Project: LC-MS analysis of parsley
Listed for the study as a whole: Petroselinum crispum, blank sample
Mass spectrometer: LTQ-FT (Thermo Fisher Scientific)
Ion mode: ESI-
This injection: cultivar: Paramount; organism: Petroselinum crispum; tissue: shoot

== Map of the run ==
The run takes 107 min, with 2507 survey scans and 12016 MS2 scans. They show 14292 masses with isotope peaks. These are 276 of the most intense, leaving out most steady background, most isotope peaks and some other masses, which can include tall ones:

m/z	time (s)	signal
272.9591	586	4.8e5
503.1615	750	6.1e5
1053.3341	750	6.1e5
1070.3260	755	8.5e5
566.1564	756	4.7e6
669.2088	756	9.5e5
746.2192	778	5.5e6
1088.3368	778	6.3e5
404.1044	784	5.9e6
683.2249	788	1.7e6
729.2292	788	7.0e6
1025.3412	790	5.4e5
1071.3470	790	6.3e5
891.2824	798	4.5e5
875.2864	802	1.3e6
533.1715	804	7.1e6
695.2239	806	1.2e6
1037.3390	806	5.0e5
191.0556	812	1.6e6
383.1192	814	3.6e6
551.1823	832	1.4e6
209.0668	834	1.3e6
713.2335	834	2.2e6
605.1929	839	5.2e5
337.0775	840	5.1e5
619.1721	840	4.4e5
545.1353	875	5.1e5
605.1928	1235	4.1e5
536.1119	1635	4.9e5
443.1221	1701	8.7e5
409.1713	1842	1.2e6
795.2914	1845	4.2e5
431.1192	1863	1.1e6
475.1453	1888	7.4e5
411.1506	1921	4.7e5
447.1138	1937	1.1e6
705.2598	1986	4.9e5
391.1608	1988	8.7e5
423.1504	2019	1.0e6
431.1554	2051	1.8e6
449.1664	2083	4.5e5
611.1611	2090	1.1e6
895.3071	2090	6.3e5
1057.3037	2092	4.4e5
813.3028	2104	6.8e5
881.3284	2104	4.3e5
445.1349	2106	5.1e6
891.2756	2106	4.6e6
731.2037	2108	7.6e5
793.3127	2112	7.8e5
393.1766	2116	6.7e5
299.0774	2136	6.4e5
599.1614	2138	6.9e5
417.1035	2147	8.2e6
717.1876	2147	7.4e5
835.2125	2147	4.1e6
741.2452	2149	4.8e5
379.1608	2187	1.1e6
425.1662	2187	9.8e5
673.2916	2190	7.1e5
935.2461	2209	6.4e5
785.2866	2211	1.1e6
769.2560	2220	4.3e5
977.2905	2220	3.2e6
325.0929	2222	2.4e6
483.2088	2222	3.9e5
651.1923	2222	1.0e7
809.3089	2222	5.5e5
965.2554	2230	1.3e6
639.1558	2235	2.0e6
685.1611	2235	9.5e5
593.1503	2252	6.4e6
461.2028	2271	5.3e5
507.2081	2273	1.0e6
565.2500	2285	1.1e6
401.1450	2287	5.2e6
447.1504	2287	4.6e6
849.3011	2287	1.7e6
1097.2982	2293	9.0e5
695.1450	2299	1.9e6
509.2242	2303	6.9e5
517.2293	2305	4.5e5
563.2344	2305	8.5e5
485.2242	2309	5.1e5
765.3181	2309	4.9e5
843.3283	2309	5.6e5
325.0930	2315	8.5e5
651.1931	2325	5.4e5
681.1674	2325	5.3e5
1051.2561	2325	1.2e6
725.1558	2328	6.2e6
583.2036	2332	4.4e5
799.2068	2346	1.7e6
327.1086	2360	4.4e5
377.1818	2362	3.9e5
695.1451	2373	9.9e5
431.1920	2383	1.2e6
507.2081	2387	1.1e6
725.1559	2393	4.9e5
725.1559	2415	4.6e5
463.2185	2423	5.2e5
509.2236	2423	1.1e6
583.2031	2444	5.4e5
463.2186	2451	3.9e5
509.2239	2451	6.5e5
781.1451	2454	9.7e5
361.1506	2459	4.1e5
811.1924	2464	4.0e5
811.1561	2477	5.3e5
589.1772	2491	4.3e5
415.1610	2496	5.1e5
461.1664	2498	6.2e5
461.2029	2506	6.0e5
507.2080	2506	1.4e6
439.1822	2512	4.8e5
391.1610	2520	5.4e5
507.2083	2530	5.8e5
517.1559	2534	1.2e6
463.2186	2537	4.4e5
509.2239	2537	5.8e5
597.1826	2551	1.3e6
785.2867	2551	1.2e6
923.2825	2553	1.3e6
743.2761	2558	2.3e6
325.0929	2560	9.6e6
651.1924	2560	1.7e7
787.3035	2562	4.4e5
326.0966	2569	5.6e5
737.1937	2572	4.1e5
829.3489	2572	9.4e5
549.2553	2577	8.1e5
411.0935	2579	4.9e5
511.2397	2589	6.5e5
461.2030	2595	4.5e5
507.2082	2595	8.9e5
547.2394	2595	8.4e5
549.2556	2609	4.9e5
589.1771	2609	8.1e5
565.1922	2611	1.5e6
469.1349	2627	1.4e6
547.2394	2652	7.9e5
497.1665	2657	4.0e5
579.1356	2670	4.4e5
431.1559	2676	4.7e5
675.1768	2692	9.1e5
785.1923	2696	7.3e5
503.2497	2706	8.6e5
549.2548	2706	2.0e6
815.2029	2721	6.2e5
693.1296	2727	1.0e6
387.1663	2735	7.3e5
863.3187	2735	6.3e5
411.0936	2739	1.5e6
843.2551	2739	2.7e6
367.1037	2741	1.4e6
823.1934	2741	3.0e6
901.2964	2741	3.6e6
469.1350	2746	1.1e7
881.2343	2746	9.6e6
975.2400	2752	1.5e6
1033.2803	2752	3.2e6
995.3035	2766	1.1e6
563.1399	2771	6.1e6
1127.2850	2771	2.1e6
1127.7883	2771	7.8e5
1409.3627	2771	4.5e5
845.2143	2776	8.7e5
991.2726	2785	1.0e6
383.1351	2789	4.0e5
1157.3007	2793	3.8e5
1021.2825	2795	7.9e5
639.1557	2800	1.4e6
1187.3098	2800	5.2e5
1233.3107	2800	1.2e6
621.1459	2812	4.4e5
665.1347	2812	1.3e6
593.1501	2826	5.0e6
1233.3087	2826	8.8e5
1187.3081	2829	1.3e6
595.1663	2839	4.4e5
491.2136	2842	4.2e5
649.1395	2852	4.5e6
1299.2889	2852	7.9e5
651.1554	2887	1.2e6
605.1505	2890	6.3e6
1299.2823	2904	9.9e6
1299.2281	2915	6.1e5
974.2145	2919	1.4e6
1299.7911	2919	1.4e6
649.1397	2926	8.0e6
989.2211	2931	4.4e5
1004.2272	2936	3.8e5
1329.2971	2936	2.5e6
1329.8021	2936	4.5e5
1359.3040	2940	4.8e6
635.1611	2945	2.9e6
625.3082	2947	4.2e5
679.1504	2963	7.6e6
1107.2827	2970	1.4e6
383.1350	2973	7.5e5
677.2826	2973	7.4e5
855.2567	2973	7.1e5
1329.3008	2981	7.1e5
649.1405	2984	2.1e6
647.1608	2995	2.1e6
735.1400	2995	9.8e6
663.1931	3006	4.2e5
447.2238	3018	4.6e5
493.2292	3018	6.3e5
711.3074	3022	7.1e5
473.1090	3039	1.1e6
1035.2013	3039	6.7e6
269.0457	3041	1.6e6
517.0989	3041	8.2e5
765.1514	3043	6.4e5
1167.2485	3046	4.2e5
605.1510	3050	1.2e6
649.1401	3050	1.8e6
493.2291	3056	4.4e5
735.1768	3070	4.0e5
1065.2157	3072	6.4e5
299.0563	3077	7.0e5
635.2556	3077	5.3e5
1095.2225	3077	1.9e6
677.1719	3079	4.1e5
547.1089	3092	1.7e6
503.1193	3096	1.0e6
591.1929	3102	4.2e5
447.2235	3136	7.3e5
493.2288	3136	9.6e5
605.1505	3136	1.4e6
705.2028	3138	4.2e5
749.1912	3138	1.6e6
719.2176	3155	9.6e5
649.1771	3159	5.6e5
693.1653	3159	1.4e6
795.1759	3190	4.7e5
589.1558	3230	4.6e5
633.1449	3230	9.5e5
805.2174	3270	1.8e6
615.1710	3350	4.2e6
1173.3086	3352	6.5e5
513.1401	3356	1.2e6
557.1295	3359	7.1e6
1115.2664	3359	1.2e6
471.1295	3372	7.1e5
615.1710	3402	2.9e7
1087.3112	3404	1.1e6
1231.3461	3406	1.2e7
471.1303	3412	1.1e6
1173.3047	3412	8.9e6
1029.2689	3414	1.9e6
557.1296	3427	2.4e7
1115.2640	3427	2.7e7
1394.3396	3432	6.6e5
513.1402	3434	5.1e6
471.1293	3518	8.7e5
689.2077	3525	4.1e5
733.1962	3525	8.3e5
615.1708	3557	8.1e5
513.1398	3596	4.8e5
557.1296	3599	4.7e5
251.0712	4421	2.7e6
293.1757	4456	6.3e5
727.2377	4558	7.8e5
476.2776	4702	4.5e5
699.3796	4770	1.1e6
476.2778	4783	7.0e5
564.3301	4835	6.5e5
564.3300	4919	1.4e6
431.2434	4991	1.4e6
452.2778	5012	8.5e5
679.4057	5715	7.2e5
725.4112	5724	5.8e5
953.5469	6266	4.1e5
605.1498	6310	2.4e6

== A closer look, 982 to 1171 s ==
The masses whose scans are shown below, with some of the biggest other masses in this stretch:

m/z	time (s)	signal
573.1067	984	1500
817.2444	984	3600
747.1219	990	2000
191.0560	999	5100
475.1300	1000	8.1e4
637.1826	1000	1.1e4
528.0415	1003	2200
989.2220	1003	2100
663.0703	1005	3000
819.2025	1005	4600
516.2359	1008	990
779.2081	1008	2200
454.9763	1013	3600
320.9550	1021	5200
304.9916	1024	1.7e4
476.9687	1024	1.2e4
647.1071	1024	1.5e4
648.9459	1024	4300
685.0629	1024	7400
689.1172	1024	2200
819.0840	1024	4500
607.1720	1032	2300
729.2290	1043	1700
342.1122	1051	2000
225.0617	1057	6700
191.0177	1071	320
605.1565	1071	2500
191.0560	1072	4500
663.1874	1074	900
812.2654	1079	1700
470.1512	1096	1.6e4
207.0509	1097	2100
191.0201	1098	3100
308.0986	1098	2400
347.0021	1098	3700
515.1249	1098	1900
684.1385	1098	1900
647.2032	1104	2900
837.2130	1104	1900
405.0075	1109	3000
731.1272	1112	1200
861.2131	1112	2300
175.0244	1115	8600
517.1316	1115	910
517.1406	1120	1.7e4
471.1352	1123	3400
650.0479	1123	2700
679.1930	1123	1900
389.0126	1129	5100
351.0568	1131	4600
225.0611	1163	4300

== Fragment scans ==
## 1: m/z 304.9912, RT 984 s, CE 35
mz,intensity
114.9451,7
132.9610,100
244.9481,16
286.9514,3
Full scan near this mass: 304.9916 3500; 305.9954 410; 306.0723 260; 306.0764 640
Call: Likely inorganic or metal-containing ion.

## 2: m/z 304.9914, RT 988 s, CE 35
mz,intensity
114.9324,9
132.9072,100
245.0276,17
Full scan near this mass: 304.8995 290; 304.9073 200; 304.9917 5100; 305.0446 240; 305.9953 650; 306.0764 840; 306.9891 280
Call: Likely inorganic or metal-containing ion.

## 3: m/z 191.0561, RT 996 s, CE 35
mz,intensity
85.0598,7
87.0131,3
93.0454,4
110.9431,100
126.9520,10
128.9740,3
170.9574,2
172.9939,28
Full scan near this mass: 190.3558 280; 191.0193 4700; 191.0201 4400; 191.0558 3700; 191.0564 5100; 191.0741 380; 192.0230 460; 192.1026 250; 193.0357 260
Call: Ion formula probably C7H11O6-. A better scan would help confirm this. Some main peaks are unassigned, so the spectrum may be mixed. The spectrum may be mixed.

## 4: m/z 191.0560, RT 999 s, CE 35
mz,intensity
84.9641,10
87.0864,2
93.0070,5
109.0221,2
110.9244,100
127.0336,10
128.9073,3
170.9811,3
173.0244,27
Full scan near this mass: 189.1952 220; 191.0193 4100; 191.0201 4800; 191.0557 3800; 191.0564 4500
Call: Ion formula probably C7H11O6-. Some main peaks are unassigned, so the spectrum may be mixed. The spectrum may be mixed.

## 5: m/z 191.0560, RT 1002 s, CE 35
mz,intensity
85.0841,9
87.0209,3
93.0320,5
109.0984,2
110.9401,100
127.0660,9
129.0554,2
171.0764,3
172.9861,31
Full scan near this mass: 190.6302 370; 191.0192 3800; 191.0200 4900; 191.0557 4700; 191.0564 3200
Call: Ion formula probably C7H11O6-. Some main peaks are unassigned, so the spectrum may be mixed. The spectrum may be mixed.

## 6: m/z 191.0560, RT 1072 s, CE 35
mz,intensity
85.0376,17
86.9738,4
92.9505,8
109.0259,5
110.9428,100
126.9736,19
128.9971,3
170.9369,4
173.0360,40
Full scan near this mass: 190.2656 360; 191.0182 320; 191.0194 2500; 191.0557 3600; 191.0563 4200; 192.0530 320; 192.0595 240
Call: Ion formula probably C7H11O6-. Some main peaks are unassigned, so the spectrum may be mixed. The spectrum may be mixed.

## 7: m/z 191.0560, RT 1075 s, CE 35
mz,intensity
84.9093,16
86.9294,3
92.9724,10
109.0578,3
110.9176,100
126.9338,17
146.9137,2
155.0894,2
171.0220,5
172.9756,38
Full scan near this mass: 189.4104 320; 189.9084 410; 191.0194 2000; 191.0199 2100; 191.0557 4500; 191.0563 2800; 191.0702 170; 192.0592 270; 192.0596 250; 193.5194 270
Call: Ion formula probably C7H11O6-. Some main peaks are unassigned, so the spectrum may be mixed. The spectrum may be mixed.

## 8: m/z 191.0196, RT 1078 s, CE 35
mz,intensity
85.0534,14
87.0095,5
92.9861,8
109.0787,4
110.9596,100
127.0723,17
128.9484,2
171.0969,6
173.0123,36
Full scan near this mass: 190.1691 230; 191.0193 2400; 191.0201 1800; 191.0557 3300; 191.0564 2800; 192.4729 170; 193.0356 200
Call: C6H7O7-; most likely C6H8O7 as [M-H]-. No structure assigned. Some main peaks are unassigned, so the spectrum may be mixed. The spectrum may be mixed.

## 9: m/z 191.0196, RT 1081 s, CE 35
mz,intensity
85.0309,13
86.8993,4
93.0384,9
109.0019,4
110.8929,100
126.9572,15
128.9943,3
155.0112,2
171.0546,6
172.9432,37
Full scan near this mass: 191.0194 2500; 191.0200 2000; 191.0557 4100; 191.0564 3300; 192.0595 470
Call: Ion formula probably C6H7O7-. Some main peaks are unassigned, so the spectrum may be mixed. The spectrum may be mixed.

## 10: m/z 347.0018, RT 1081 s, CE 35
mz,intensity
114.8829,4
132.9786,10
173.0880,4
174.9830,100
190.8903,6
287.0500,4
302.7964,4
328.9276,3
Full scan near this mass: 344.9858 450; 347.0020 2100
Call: Likely inorganic or metal-containing ion.

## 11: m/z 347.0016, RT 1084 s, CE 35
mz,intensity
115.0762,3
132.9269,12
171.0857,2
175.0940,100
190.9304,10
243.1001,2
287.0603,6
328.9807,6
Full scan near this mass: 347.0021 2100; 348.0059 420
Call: Likely inorganic or metal-containing ion. A better scan would help confirm this.

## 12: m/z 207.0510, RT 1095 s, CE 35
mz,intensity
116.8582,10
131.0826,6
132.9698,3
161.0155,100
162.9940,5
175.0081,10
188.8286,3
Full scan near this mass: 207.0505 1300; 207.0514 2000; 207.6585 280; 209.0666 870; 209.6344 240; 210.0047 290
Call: Ion formula probably C7H11O7-. A better scan would help confirm this. Some main peaks are unassigned, so the spectrum may be mixed.

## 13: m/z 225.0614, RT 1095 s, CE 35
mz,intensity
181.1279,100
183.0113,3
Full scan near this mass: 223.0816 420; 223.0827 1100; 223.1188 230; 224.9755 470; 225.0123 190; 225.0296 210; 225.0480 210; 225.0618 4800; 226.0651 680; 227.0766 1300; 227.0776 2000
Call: Ion formula probably C7H13O8-. A better scan would help confirm this. Some main peaks are unassigned, so the spectrum may be mixed.

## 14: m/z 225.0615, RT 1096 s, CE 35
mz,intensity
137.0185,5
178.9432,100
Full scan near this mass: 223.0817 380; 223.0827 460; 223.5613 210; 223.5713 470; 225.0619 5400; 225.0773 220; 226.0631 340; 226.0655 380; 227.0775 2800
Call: Ion formula probably C7H13O8-. A better scan would help confirm this. Some main peaks are unassigned, so the spectrum may be mixed.

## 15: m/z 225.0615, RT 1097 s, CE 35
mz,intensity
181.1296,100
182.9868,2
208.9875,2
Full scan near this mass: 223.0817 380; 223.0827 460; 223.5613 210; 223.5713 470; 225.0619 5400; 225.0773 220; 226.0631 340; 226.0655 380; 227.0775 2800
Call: Ion formula probably C7H13O8-. A better scan would help confirm this. Some main peaks are unassigned, so the spectrum may be mixed.

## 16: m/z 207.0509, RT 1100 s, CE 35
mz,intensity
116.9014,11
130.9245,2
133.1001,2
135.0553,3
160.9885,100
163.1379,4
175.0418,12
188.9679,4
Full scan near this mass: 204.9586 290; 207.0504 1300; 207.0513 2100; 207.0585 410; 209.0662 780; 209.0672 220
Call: Ion formula probably C7H11O7-. Some main peaks are unassigned, so the spectrum may be mixed.

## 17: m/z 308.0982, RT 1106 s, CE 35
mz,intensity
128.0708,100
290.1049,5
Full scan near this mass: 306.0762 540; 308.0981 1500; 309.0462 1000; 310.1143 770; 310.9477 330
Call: Ion formula probably C11H18NO9-.
Fragment ions: 128.0708 C6H10NO2-

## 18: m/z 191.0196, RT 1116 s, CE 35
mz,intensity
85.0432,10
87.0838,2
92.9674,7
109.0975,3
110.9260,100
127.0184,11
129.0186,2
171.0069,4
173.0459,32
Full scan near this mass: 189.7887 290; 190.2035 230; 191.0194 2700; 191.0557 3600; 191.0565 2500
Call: Ion formula probably C6H7O7-. A better scan would help confirm this. Some main peaks are unassigned, so the spectrum may be mixed. The spectrum may be mixed.

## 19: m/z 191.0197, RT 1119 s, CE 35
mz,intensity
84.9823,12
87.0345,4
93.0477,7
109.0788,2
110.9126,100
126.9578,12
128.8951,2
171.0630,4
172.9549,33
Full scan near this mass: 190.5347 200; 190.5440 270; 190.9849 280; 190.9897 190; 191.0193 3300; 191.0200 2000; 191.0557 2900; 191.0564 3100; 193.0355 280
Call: Ion formula probably C6H7O7-. A better scan would help confirm this. Some main peaks are unassigned, so the spectrum may be mixed. The spectrum may be mixed.

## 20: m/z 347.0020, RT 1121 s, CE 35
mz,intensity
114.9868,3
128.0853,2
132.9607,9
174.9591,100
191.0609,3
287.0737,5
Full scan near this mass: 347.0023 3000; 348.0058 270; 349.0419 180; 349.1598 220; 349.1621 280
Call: Likely inorganic or metal-containing ion. A better scan would help confirm this.

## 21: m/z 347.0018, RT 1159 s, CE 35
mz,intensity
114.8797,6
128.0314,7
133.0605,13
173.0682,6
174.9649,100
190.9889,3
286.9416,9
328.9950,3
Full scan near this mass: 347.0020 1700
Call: Likely inorganic or metal-containing ion. A better scan would help confirm this.

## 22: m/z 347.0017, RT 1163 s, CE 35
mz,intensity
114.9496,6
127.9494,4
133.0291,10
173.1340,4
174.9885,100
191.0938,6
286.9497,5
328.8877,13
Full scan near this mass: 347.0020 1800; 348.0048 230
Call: Likely inorganic or metal-containing ion. A better scan would help confirm this.

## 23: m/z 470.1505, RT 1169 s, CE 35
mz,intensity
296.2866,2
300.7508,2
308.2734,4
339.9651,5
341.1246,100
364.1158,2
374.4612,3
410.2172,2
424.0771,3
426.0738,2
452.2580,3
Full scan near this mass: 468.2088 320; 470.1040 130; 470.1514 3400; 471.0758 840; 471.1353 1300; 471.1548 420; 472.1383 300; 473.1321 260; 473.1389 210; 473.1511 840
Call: Candidate ion formulas, none certain: C17H28NO14- 0.61.

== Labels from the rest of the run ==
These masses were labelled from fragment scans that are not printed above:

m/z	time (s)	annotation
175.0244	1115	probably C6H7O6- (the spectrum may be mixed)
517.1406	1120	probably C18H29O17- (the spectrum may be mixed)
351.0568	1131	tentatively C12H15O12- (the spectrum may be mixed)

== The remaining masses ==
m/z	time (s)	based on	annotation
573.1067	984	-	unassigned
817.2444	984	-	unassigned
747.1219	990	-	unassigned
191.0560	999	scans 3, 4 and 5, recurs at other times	tentatively C7H11O6- (the spectrum may be mixed) (perhaps background, or a peak's tail)
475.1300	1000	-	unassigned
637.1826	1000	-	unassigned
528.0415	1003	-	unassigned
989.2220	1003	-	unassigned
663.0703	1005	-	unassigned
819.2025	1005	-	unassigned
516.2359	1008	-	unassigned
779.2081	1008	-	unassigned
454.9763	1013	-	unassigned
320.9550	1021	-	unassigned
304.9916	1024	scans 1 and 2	probably an inorganic or metal-containing ion
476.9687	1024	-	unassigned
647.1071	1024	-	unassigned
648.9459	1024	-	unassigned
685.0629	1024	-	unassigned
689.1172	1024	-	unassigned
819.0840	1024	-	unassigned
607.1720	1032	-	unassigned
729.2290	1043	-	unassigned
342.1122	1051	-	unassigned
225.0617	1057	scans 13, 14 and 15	tentatively C7H13O8- (the spectrum may be mixed)
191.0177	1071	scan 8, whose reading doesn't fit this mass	unassigned
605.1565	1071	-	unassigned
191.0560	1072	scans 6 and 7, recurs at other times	tentatively C7H11O6- (the spectrum may be mixed) (perhaps background, or a peak's tail)
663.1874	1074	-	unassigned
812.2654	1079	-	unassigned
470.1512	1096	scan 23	unassigned
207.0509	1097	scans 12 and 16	tentatively C7H11O7- (the spectrum may be mixed)
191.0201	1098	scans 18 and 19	tentatively C6H7O7- (the spectrum may be mixed)
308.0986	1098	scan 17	tentatively C11H18NO9-
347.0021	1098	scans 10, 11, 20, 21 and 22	probably an inorganic or metal-containing ion
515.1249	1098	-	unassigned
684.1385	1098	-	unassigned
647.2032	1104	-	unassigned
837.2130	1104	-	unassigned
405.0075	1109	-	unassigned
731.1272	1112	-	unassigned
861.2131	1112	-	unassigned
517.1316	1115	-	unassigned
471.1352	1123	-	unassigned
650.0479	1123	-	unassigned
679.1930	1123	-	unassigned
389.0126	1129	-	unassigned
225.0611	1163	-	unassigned